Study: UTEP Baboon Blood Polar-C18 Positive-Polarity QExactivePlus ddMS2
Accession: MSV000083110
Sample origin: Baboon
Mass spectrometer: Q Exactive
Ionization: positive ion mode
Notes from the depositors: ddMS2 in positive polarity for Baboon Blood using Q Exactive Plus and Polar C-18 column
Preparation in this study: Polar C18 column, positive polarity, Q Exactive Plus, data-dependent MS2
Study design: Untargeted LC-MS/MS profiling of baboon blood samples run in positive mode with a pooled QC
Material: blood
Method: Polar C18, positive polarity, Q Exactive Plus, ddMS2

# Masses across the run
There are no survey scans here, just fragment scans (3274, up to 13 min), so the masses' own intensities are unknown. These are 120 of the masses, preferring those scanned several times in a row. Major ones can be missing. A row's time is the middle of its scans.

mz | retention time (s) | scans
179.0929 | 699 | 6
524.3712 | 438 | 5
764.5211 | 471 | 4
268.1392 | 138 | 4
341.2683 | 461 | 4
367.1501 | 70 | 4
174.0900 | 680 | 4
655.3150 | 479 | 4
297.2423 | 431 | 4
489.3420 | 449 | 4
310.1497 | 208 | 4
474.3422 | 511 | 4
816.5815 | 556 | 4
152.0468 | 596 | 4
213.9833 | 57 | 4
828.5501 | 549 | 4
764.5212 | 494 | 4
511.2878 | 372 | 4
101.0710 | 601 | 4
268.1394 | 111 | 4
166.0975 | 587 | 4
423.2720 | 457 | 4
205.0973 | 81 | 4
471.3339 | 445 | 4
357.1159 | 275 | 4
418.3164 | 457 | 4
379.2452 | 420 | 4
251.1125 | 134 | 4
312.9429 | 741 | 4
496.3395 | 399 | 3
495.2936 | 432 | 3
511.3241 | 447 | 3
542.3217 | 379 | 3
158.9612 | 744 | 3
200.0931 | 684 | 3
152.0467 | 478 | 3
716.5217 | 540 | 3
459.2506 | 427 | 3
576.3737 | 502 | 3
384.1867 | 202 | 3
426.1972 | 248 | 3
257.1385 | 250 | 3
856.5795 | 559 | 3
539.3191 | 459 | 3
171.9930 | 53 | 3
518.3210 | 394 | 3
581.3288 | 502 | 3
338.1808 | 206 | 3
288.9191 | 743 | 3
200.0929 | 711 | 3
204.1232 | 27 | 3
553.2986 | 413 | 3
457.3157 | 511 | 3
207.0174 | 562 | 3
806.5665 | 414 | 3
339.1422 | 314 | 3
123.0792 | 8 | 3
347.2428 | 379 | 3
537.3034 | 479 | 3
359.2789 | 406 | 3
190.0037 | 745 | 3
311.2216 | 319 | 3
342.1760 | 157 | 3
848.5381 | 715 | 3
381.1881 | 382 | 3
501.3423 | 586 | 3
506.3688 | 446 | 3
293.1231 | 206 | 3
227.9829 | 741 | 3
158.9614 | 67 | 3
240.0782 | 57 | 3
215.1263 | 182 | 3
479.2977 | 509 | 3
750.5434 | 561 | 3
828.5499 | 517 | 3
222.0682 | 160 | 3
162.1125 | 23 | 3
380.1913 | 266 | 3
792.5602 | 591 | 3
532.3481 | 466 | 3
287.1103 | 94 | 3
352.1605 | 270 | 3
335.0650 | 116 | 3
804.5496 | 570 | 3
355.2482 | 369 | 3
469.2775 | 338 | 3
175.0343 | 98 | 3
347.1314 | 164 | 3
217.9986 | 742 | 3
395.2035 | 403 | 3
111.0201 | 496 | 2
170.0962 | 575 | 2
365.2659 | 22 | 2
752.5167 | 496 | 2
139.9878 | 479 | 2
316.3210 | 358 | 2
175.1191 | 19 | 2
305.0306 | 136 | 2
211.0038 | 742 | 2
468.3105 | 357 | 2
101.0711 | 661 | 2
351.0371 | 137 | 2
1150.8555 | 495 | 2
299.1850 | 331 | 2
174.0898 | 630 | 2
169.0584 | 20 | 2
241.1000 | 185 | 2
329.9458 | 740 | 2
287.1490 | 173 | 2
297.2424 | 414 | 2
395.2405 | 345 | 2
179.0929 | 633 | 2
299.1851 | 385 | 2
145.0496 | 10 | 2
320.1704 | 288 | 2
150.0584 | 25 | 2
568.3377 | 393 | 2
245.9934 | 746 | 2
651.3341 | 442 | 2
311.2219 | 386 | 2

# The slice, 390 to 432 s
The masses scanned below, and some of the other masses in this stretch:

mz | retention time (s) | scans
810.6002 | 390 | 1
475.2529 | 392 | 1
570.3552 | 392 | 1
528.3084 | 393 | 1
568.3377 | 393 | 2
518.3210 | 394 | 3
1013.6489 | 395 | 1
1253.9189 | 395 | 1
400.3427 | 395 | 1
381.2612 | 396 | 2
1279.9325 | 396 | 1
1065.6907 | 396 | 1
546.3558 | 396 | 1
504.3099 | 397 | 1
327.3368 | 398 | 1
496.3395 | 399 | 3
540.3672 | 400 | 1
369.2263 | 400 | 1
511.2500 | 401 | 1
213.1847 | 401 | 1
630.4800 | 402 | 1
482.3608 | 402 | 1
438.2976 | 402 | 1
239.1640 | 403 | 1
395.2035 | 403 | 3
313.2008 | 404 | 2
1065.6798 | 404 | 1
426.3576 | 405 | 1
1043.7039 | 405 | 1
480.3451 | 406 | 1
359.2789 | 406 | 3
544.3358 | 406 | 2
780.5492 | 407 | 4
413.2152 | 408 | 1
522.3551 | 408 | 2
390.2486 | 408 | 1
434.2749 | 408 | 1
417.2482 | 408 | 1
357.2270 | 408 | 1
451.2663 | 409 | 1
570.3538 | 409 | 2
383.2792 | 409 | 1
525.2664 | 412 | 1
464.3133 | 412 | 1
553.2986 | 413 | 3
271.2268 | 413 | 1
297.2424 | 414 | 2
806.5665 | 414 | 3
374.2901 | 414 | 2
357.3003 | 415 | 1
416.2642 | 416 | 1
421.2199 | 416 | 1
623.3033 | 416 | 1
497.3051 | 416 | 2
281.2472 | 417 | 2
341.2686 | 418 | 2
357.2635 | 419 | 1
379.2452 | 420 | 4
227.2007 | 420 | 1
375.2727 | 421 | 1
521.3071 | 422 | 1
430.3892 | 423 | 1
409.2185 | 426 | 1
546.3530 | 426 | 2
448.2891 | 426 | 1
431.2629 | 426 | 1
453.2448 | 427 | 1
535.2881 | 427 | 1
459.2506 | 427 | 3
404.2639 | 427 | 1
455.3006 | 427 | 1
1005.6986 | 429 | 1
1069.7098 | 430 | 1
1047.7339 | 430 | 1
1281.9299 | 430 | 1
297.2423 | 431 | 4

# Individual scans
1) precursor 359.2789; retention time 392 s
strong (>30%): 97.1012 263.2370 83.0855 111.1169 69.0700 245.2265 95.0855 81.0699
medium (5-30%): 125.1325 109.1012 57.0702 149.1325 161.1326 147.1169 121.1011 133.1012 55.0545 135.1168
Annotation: C20H39O5+; most likely C20H38O5 as [M+H]+. No structure assigned. Class: Fatty Acyls.
Annotated peaks:
55.0545 C4H7+
57.0702 C4H9+
69.0700 C5H9+
81.0699 C6H9+
83.0855 C6H11+
95.0855 C7H11+
97.1012 C7H13+
109.1012 C8H13+
111.1169 C8H15+
121.1011 C9H13+
125.1325 C9H17+
133.1012 C10H13+
135.1168 C10H15+
147.1169 C11H15+
149.1325 C11H17+
161.1326 C12H17+
245.2265 C18H29+
263.2370 C18H31O+

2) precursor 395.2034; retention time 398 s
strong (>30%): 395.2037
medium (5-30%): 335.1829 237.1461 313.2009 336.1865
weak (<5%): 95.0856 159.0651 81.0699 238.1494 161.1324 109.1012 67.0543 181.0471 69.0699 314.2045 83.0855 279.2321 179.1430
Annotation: C19H32NaO7+; most likely C19H32O7 as [M+Na]+. No structure assigned.
Annotated peaks:
67.0543 C5H7+
81.0699 C6H9+
95.0856 C7H11+
109.1012 C8H13+
159.0651 C7H11O4+
161.1324 C12H17+
237.1461 C12H22NaO3+
313.2009 C17H29O5+
335.1829 C17H28NaO5+
395.2037 C19H32NaO7+ (precursor)

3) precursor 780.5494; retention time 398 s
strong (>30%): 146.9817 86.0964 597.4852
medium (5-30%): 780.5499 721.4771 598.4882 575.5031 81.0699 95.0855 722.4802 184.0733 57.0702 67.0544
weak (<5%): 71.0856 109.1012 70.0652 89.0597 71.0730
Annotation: C42H80NNaO8P+; most likely C42H80NO8P as [M+Na]+. No structure assigned. Class: Glycerophospholipids.
Annotated peaks:
57.0702 C4H9+
67.0544 C5H7+
70.0652 C4H8N+
71.0856 C5H11+
81.0699 C6H9+
86.0964 C5H12N+
95.0855 C7H11+
109.1012 C8H13+
146.9817 C2H5NaO4P+
721.4771 C39H71NaO8P+
780.5499 C42H80NNaO8P+ (precursor)

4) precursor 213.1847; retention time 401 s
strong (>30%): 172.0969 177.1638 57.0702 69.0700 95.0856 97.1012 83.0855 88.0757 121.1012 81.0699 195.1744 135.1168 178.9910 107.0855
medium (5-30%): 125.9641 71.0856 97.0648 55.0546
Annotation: Ion formula C13H25O2+; adduct and structure open.
Annotated peaks:
55.0546 C4H7+
57.0702 C4H9+
69.0700 C5H9+
71.0856 C5H11+
81.0699 C6H9+
83.0855 C6H11+
95.0856 C7H11+
97.0648 C6H9O+
97.1012 C7H13+
107.0855 C8H11+
135.1168 C10H15+
177.1638 C13H21+
195.1744 C13H23O+

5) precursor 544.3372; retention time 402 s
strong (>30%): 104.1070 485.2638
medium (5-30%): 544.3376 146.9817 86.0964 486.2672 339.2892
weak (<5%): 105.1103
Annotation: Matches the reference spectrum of LPC 18:1: C26H52NO7P, ion [M+Na]+.
Annotated peaks:
86.0964 C5H12N+
104.1070 C5H14NO+
146.9817 C2H5NaO4P+
339.2892 C21H39O3+
485.2638 C23H43NaO7P+
544.3376 C26H52NNaO7P+ (precursor)

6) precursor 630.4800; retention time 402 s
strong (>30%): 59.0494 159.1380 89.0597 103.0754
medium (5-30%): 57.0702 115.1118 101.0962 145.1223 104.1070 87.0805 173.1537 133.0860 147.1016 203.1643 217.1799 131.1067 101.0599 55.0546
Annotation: C31H68NO11+; most likely C31H64O11 as [M+NH4]+. No structure assigned.
Annotated peaks:
55.0546 C4H7+
57.0702 C4H9+
59.0494 C3H7O+
87.0805 C5H11O+
89.0597 C4H9O2+
101.0599 C5H9O2+
101.0962 C6H13O+
103.0754 C5H11O2+
115.1118 C7H15O+
131.1067 C7H15O2+
133.0860 C6H13O3+
145.1223 C8H17O2+
147.1016 C7H15O3+
159.1380 C9H19O2+
173.1537 C10H21O2+
203.1643 C11H23O3+
217.1799 C12H25O3+

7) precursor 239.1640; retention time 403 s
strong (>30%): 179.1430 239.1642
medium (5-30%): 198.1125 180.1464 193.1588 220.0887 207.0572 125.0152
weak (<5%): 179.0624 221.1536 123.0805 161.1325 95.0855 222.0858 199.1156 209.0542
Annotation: [M+H]+ of C14H22O3; a weak lead is 3,4-Dimethyl-5-pentyl-2-furanpropanoic acid, CCCCCc1oc(CCC(=O)O)c(C)c1C or something close to it.
Ranked candidates for C14H22O3 [M+H]+:
3,4-Dimethyl-5-pentyl-2-furanpropanoic acid, CCCCCc1oc(CCC(=O)O)c(C)c1C 0.42
not listed 0.58
Annotated peaks:
123.0805 C8H11O+
179.1430 C12H19O+
193.1588 C13H21O+
221.1536 C14H21O2+
239.1642 C14H23O3+ (precursor)

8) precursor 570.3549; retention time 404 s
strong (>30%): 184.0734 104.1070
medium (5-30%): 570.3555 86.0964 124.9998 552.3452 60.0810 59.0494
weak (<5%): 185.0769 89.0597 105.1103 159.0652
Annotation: LPC 22:5, C30H52NO7P, [M+H]+; lysophosphatidylcholine by its class-specific fragments. Double-bond position and branching are not determined.
Annotated peaks:
59.0494 C3H7O+
60.0810 C3H10N+
86.0964 C5H12N+
104.1070 C5H14NO+
124.9998 C2H6O4P+
184.0734 C5H15NO4P+
552.3452 C30H51NO6P+
570.3555 C30H53NO7P+ (precursor)

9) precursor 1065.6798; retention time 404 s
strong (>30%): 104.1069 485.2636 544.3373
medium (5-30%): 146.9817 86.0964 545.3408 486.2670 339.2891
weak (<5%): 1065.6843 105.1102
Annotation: Appears at about the same time as scan 5, and together they fit one molecule, C26H52NO7P, as [M+Na]+ there and [2M+Na]+ here. That would make the ion C52H104N2NaO14P2+.
Annotated peaks:
86.0964 C5H12N+
104.1069 C5H14NO+
146.9817 C2H5NaO4P+
1065.6843 C52H104N2NaO14P2+ (precursor)

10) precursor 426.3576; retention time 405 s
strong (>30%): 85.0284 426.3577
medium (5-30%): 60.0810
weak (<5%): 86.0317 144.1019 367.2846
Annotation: Ion formula C25H48NO4+; adduct and structure open.
Annotated peaks:
60.0810 C3H10N+
85.0284 C4H5O2+
426.3577 C25H48NO4+ (precursor)

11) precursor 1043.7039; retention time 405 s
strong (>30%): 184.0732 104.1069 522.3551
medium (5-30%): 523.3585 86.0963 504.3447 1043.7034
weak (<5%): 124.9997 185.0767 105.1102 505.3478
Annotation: Comes out with scan 5, and together they fit one molecule, C26H52NO7P, as [M+Na]+ there and [2M+H]+ here. So this ion is probably C52H105N2O14P2+.
Annotated peaks:
86.0963 C5H12N+
104.1069 C5H14NO+
124.9997 C2H6O4P+
184.0732 C5H15NO4P+
504.3447 C26H51NO6P+
1043.7034 C52H105N2O14P2+ (precursor)

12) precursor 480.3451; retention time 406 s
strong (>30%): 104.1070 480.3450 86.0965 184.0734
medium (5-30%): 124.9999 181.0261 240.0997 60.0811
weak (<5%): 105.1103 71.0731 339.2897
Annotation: Ion formula C24H51NO6P+; adduct and structure open. Class: Glycerophospholipids.
Annotated peaks:
60.0811 C3H10N+
86.0965 C5H12N+
104.1070 C5H14NO+
124.9999 C2H6O4P+
181.0261 C5H10O5P+
184.0734 C5H15NO4P+
240.0997 C8H19NO5P+
480.3450 C24H51NO6P+ (precursor)

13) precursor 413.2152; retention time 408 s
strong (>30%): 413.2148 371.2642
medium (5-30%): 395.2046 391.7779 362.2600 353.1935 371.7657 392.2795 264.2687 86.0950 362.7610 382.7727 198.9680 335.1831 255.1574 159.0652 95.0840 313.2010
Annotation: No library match. No formula scored well. Neutral losses: H2O to 395.2046, C2H4O2 to 353.1935. By mass alone: 159.0652 C7H11O4+.

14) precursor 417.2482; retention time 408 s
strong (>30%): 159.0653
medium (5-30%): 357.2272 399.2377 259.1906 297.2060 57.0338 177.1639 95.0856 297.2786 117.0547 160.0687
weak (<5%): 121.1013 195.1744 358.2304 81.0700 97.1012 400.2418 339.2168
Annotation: Ion formula probably C21H37O8+.
Annotated peaks:
57.0338 C3H5O+
95.0856 C7H11+
117.0547 C5H9O3+
121.1013 C9H13+
159.0653 C7H11O4+
177.1639 C13H21+
195.1744 C13H23O+
259.1906 C14H27O4+
297.2060 C17H29O4+
357.2272 C19H33O6+
399.2377 C21H35O7+

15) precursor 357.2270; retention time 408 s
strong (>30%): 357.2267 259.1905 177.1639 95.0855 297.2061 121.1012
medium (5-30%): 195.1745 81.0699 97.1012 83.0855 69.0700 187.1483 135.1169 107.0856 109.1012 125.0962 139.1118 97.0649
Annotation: Ion formula probably C19H33O6+.
Annotated peaks:
69.0700 C5H9+
81.0699 C6H9+
83.0855 C6H11+
95.0855 C7H11+
97.0649 C6H9O+
97.1012 C7H13+
107.0856 C8H11+
109.1012 C8H13+
121.1012 C9H13+
125.0962 C8H13O+
135.1169 C10H15+
139.1118 C9H15O+
177.1639 C13H21+
187.1483 C14H19+
195.1745 C13H23O+
259.1905 C14H27O4+
297.2061 C17H29O4+
357.2267 C19H33O6+ (precursor)

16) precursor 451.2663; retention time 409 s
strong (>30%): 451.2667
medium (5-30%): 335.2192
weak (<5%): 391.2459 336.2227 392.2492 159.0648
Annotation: C23H40NaO7+; most likely C23H40O7 as [M+Na]+. No structure assigned.
Annotated peaks:
159.0648 C7H11O4+
335.2192 C18H32NaO4+
391.2459 C21H36NaO5+
451.2667 C23H40NaO7+ (precursor)

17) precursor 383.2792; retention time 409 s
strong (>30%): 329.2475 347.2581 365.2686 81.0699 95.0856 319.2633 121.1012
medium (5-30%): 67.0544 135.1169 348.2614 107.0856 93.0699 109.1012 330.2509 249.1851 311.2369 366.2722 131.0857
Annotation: Ion formula C22H39O5+; adduct and structure open.
Annotated peaks:
67.0544 C5H7+
81.0699 C6H9+
93.0699 C7H9+
95.0856 C7H11+
107.0856 C8H11+
109.1012 C8H13+
121.1012 C9H13+
131.0857 C10H11+
135.1169 C10H15+
249.1851 C16H25O2+
311.2369 C22H31O+
319.2633 C21H35O2+
329.2475 C22H33O2+
347.2581 C22H35O3+
365.2686 C22H37O4+

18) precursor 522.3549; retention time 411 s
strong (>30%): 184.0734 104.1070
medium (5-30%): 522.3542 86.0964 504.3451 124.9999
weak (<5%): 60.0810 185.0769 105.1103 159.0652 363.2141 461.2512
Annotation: Comes out with scan 5, and the two masses fit one molecule, C26H52NO7P, as [M+Na]+ there and [M+H]+ here. Lipid: LPC 18:1 (C26H52NO7P, [M+H]+).
Annotated peaks:
60.0810 C3H10N+
86.0964 C5H12N+
104.1070 C5H14NO+
124.9999 C2H6O4P+
184.0734 C5H15NO4P+
504.3451 C26H51NO6P+
522.3542 C26H53NO7P+ (precursor)

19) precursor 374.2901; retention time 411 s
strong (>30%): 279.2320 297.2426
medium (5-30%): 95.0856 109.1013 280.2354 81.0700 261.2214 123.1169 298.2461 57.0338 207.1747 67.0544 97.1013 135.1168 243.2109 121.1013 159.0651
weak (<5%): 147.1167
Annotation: C20H40NO5+; most likely C20H36O5 as [M+NH4]+. No structure assigned.
Annotated peaks:
57.0338 C3H5O+
67.0544 C5H7+
81.0700 C6H9+
95.0856 C7H11+
97.1013 C7H13+
109.1013 C8H13+
121.1013 C9H13+
123.1169 C9H15+
135.1168 C10H15+
147.1167 C11H15+
159.0651 C7H11O4+
243.2109 C18H27+
261.2214 C18H29O+
279.2320 C18H31O2+
297.2426 C18H33O3+

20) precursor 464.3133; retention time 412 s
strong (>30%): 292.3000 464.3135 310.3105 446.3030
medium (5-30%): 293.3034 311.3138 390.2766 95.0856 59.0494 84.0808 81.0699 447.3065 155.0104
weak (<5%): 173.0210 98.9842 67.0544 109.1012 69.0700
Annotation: C23H47NO6P+; most likely C23H46NO6P as [M+H]+. No structure assigned.
Ranked candidates for C23H46NO6P [M+H]+:
CCCCCC=CCC=CCCCCCCCCNCCOP(=O)(O)OCC(O)CO (in silico) 0.13
not listed 0.87
Annotated peaks:
59.0494 C3H7O+
67.0544 C5H7+
69.0700 C5H9+
81.0699 C6H9+
84.0808 C5H10N+
95.0856 C7H11+
98.9842 H4O4P+
109.1012 C8H13+
155.0104 C3H8O5P+
173.0210 C3H10O6P+
292.3000 C20H38N+
310.3105 C20H40NO+
390.2766 C20H41NO4P+
446.3030 C23H45NO5P+
464.3135 C23H47NO6P+ (precursor)

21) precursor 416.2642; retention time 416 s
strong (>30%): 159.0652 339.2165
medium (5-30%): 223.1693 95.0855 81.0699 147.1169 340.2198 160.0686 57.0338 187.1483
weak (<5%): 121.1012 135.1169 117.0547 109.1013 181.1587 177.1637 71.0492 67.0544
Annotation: Ion formula probably C21H38NO7+.
Annotated peaks:
57.0338 C3H5O+
81.0699 C6H9+
95.0855 C7H11+
109.1013 C8H13+
117.0547 C5H9O3+
121.1012 C9H13+
135.1169 C10H15+
147.1169 C11H15+
159.0652 C7H11O4+
187.1483 C14H19+
223.1693 C14H23O2+
339.2165 C19H31O5+

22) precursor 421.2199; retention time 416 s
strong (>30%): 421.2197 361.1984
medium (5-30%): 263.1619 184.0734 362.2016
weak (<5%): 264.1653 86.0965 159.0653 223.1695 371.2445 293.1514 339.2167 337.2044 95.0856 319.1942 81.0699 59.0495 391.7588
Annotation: Ion formula probably C21H34NaO7+.
Annotated peaks:
159.0653 C7H11O4+
223.1695 C14H23O2+
263.1619 C14H24NaO3+
339.2167 C19H31O5+
361.1984 C19H30NaO5+
421.2197 C21H34NaO7+ (precursor)

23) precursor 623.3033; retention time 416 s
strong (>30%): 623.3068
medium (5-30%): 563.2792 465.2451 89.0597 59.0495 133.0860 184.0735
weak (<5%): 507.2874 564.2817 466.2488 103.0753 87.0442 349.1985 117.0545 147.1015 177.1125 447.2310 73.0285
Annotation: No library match. No formula scored well. By mass alone: 147.1015 C7H15O3+, 133.0860 C6H13O3+, 117.0545 C5H9O3+, 103.0753 C5H11O2+, 89.0597 C4H9O2+, 87.0442 C4H7O2+, 73.0285 C3H5O2+, 59.0495 C3H7O+. Commonly read as 133.0860 (polyethylene glycol unit), 89.0597 (polyethylene glycol unit), though other structures fit.

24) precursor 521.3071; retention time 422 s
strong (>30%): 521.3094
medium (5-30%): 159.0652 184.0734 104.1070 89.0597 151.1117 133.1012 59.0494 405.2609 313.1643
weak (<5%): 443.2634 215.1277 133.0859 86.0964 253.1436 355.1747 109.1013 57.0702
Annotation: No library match. No formula scored well. By mass alone: 159.0652 C7H11O4+, 151.1117 C10H15O+, 133.1012 C10H13+, 133.0859 C6H13O3+, 109.1013 C8H13+, 104.1070 C5H14NO+, 89.0597 C4H9O2+, 86.0964 C5H12N+, 59.0494 C3H7O+, 57.0702 C4H9+. Commonly read as 104.1070 (choline), 89.0597 (polyethylene glycol unit), though other structures fit.

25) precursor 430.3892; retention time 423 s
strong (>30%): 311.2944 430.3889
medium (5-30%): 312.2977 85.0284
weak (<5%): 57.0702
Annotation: Ion formula probably C25H52NO4+.
Ranked candidates for C25H52NO4 [M]+:
bis(2-hydroxyethyl)-methyl-(2-octadecanoyloxyethyl)azanium, CCCCCCCCCCCCCCCCCC(=O)OCC[N+](C)(CCO)CCO 0.45
not listed 0.55
Annotated peaks:
85.0284 C4H5O2+
311.2944 C20H39O2+
430.3889 C25H52NO4+ (precursor)

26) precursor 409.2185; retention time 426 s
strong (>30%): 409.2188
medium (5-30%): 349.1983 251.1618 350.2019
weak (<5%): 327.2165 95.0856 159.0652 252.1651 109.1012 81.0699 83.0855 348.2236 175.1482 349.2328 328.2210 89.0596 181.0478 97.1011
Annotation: Ion formula probably C20H34NaO7+.
Annotated peaks:
81.0699 C6H9+
83.0855 C6H11+
95.0856 C7H11+
109.1012 C8H13+
159.0652 C7H11O4+
175.1482 C13H19+
251.1618 C13H24NaO3+
327.2165 C18H31O5+
349.1983 C18H30NaO5+
409.2188 C20H34NaO7+ (precursor)

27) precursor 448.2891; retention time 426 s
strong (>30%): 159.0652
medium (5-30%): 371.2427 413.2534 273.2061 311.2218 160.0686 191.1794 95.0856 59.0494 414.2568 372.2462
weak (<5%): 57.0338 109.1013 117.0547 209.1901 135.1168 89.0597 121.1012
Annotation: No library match. Formula candidates: C22H42NO8+ 0.21. Neutral losses: H2O + NH3 to 413.2534. By mass alone: 159.0652 C7H11O4+, 95.0856 C7H11+, 59.0494 C3H7O+.

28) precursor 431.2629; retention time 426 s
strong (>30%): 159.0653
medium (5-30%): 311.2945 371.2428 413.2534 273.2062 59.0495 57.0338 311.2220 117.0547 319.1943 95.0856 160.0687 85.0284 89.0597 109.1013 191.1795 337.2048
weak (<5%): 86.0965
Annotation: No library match. Formula candidates: C22H39O8+ 0.89. The first would be C22H38O8 as [M+H]+. If C22H39O8+: assigned ions: 413.2534 C22H37O7+, 371.2428 C20H35O6+, 311.2220 C18H31O4+, 273.2062 C15H29O4+, 191.1795 C14H23+, 159.0653 C7H11O4+, 117.0547 C5H9O3+, 109.1013 C8H13+, 95.0856 C7H11+, 89.0597 C4H9O2+, 85.0284 C4H5O2+, 59.0495 C3H7O+, 57.0338 C3H5O+. Neutral losses: H2O to 413.2534, C2H4O2 to 371.2428.

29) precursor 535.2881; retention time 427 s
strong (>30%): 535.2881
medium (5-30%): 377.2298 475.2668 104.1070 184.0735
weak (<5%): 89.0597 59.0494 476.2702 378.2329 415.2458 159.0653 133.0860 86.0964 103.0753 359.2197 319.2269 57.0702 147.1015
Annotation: Ion formula probably C27H44NaO9+.
Annotated peaks:
57.0702 C4H9+
59.0494 C3H7O+
89.0597 C4H9O2+
103.0753 C5H11O2+
133.0860 C6H13O3+
147.1015 C7H15O3+
159.0653 C7H11O4+
319.2269 C20H31O3+
359.2197 C20H32NaO4+
377.2298 C20H34NaO5+
415.2458 C23H36NaO5+
475.2668 C25H40NaO7+
535.2881 C27H44NaO9+ (precursor)

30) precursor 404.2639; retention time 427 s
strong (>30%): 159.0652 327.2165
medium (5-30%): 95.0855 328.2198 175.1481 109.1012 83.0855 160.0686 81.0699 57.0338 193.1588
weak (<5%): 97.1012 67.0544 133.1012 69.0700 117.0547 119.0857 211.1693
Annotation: C20H38NO7+; most likely C20H34O7 as [M+NH4]+. No structure assigned. This ion alone may not settle the call.
Annotated peaks:
57.0338 C3H5O+
81.0699 C6H9+
83.0855 C6H11+
95.0855 C7H11+
97.1012 C7H13+
109.1012 C8H13+
159.0652 C7H11O4+
175.1481 C13H19+
193.1588 C13H21O+
327.2165 C18H31O5+

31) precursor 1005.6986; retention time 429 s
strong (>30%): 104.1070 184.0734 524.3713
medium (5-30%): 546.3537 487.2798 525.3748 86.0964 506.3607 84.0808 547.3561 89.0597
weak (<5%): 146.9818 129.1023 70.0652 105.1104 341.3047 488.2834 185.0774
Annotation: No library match. No formula scored well. By mass alone: 104.1070 C5H14NO+, 89.0597 C4H9O2+, 86.0964 C5H12N+, 84.0808 C5H10N+. Commonly read as 104.1070 (choline), though other structures fit.

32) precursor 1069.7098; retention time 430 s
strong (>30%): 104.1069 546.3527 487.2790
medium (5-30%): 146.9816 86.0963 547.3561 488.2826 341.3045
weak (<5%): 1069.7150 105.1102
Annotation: Ion formula C52H108N2NaO14P2+; adduct and structure open.
Annotated peaks:
86.0963 C5H12N+
104.1069 C5H14NO+
146.9816 C2H5NaO4P+
1069.7150 C52H108N2NaO14P2+ (precursor)

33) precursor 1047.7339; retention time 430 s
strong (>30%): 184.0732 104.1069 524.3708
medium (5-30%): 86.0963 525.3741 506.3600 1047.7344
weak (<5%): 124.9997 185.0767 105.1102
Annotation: Ion formula C52H109N2O14P2+; adduct and structure open.
Annotated peaks:
86.0963 C5H12N+
104.1069 C5H14NO+
184.0732 C5H15NO4P+
506.3600 C26H53NO6P+
1047.7344 C52H109N2O14P2+ (precursor)

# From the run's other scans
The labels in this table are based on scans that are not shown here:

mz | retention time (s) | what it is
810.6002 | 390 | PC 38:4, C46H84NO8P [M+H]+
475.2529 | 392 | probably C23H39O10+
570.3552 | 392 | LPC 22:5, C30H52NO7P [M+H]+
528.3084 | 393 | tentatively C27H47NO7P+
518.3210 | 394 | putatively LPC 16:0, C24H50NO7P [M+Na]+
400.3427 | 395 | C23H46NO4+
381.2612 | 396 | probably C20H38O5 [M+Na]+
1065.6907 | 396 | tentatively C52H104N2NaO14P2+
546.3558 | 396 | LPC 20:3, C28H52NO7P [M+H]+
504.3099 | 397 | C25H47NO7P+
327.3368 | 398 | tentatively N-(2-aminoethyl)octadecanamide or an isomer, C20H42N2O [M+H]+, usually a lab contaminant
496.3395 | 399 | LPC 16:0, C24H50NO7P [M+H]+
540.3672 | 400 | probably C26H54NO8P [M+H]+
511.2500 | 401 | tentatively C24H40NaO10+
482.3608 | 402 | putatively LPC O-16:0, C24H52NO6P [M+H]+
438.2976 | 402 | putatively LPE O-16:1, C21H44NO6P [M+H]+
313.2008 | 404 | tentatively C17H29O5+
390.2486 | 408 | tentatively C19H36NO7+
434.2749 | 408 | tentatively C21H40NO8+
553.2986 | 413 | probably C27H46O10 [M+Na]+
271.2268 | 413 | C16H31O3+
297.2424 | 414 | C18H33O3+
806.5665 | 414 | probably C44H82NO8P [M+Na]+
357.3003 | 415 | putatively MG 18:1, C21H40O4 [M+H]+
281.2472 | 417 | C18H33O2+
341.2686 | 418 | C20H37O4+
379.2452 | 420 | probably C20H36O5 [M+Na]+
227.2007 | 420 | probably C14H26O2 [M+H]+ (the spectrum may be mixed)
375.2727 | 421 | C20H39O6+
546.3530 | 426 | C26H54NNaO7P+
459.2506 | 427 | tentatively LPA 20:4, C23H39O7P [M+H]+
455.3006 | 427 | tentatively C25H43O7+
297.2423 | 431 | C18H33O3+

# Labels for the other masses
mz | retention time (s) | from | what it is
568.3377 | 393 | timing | probably [M+Na]+ of the molecule that gives 546.3558 (LPC 20:3)
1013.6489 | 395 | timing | probably [2M+Na]+ of the molecule that gives 518.3210 (putatively LPC 16:0)
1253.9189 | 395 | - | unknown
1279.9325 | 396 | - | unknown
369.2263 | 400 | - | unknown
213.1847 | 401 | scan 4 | C13H25O2+
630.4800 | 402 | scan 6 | probably C31H64O11 [M+NH4]+
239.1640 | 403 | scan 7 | tentatively 3,4-Dimethyl-5-pentyl-2-furanpropanoic acid or an isomer, C14H22O3 [M+H]+
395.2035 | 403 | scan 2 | probably C19H32O7 [M+Na]+
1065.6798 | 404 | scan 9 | C52H104N2NaO14P2+
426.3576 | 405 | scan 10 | C25H48NO4+
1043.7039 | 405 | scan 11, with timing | probably [2M+H]+ of the molecule that gives 522.3551 (LPC 18:1)
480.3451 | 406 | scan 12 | C24H51NO6P+
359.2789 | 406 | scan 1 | probably C20H38O5 [M+H]+
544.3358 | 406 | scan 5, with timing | probably [M+Na]+ of the molecule that gives 522.3551 (LPC 18:1)
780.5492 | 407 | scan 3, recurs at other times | probably C42H80NO8P [M+Na]+ (perhaps background, or a peak's tail)
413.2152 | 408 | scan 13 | unknown
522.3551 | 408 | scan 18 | LPC 18:1, C26H52NO7P [M+H]+
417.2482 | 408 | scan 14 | tentatively C21H37O8+
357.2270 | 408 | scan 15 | tentatively C19H33O6+
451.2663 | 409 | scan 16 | probably C23H40O7 [M+Na]+
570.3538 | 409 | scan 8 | LPC 22:5, C30H52NO7P [M+H]+
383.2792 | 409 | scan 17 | C22H39O5+
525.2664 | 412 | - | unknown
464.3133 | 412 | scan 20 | probably C23H46NO6P [M+H]+
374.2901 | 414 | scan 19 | probably C20H36O5 [M+NH4]+
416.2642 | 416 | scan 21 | tentatively C21H38NO7+
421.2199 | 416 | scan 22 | tentatively C21H34NaO7+
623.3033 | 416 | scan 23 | unknown
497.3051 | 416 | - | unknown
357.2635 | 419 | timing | probably [M+H]+ of the molecule that gives 379.2452 (C20H36O5)
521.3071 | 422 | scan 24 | unknown
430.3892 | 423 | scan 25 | tentatively C25H52NO4+
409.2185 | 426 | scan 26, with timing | probably [M+Na]+ of the molecule that gives 404.2639 (C20H34O7)
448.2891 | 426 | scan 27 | unknown
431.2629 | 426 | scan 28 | unknown
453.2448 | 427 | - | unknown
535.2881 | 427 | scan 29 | tentatively C27H44NaO9+
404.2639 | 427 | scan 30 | probably C20H34O7 [M+NH4]+
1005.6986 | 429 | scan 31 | unknown
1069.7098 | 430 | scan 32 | C52H108N2NaO14P2+
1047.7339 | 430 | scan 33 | C52H109N2O14P2+
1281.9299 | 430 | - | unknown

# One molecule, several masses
- At 394 s, 2 masses probably come from one molecule, putatively LPC 16:0 (C24H50NO7P): 518.3210 [M+Na]+ and 1013.6489 [2M+Na]+.
- At 396 s, 2 masses probably come from one molecule, LPC 20:3 (C28H52NO7P): 546.3558 [M+H]+ and 568.3377 [M+Na]+.
- At 408 s, 3 masses probably come from one molecule, LPC 18:1 (C26H52NO7P): 522.3551 [M+H]+, 544.3358 [M+Na]+ and 1043.7039 [2M+H]+.
- At 420 s, 2 masses probably come from one molecule, C20H36O5: 379.2452 [M+Na]+ and 357.2635 [M+H]+.
- At 427 s, 2 masses probably come from one molecule, C20H34O7: 404.2639 [M+NH4]+ and 409.2185 [M+Na]+.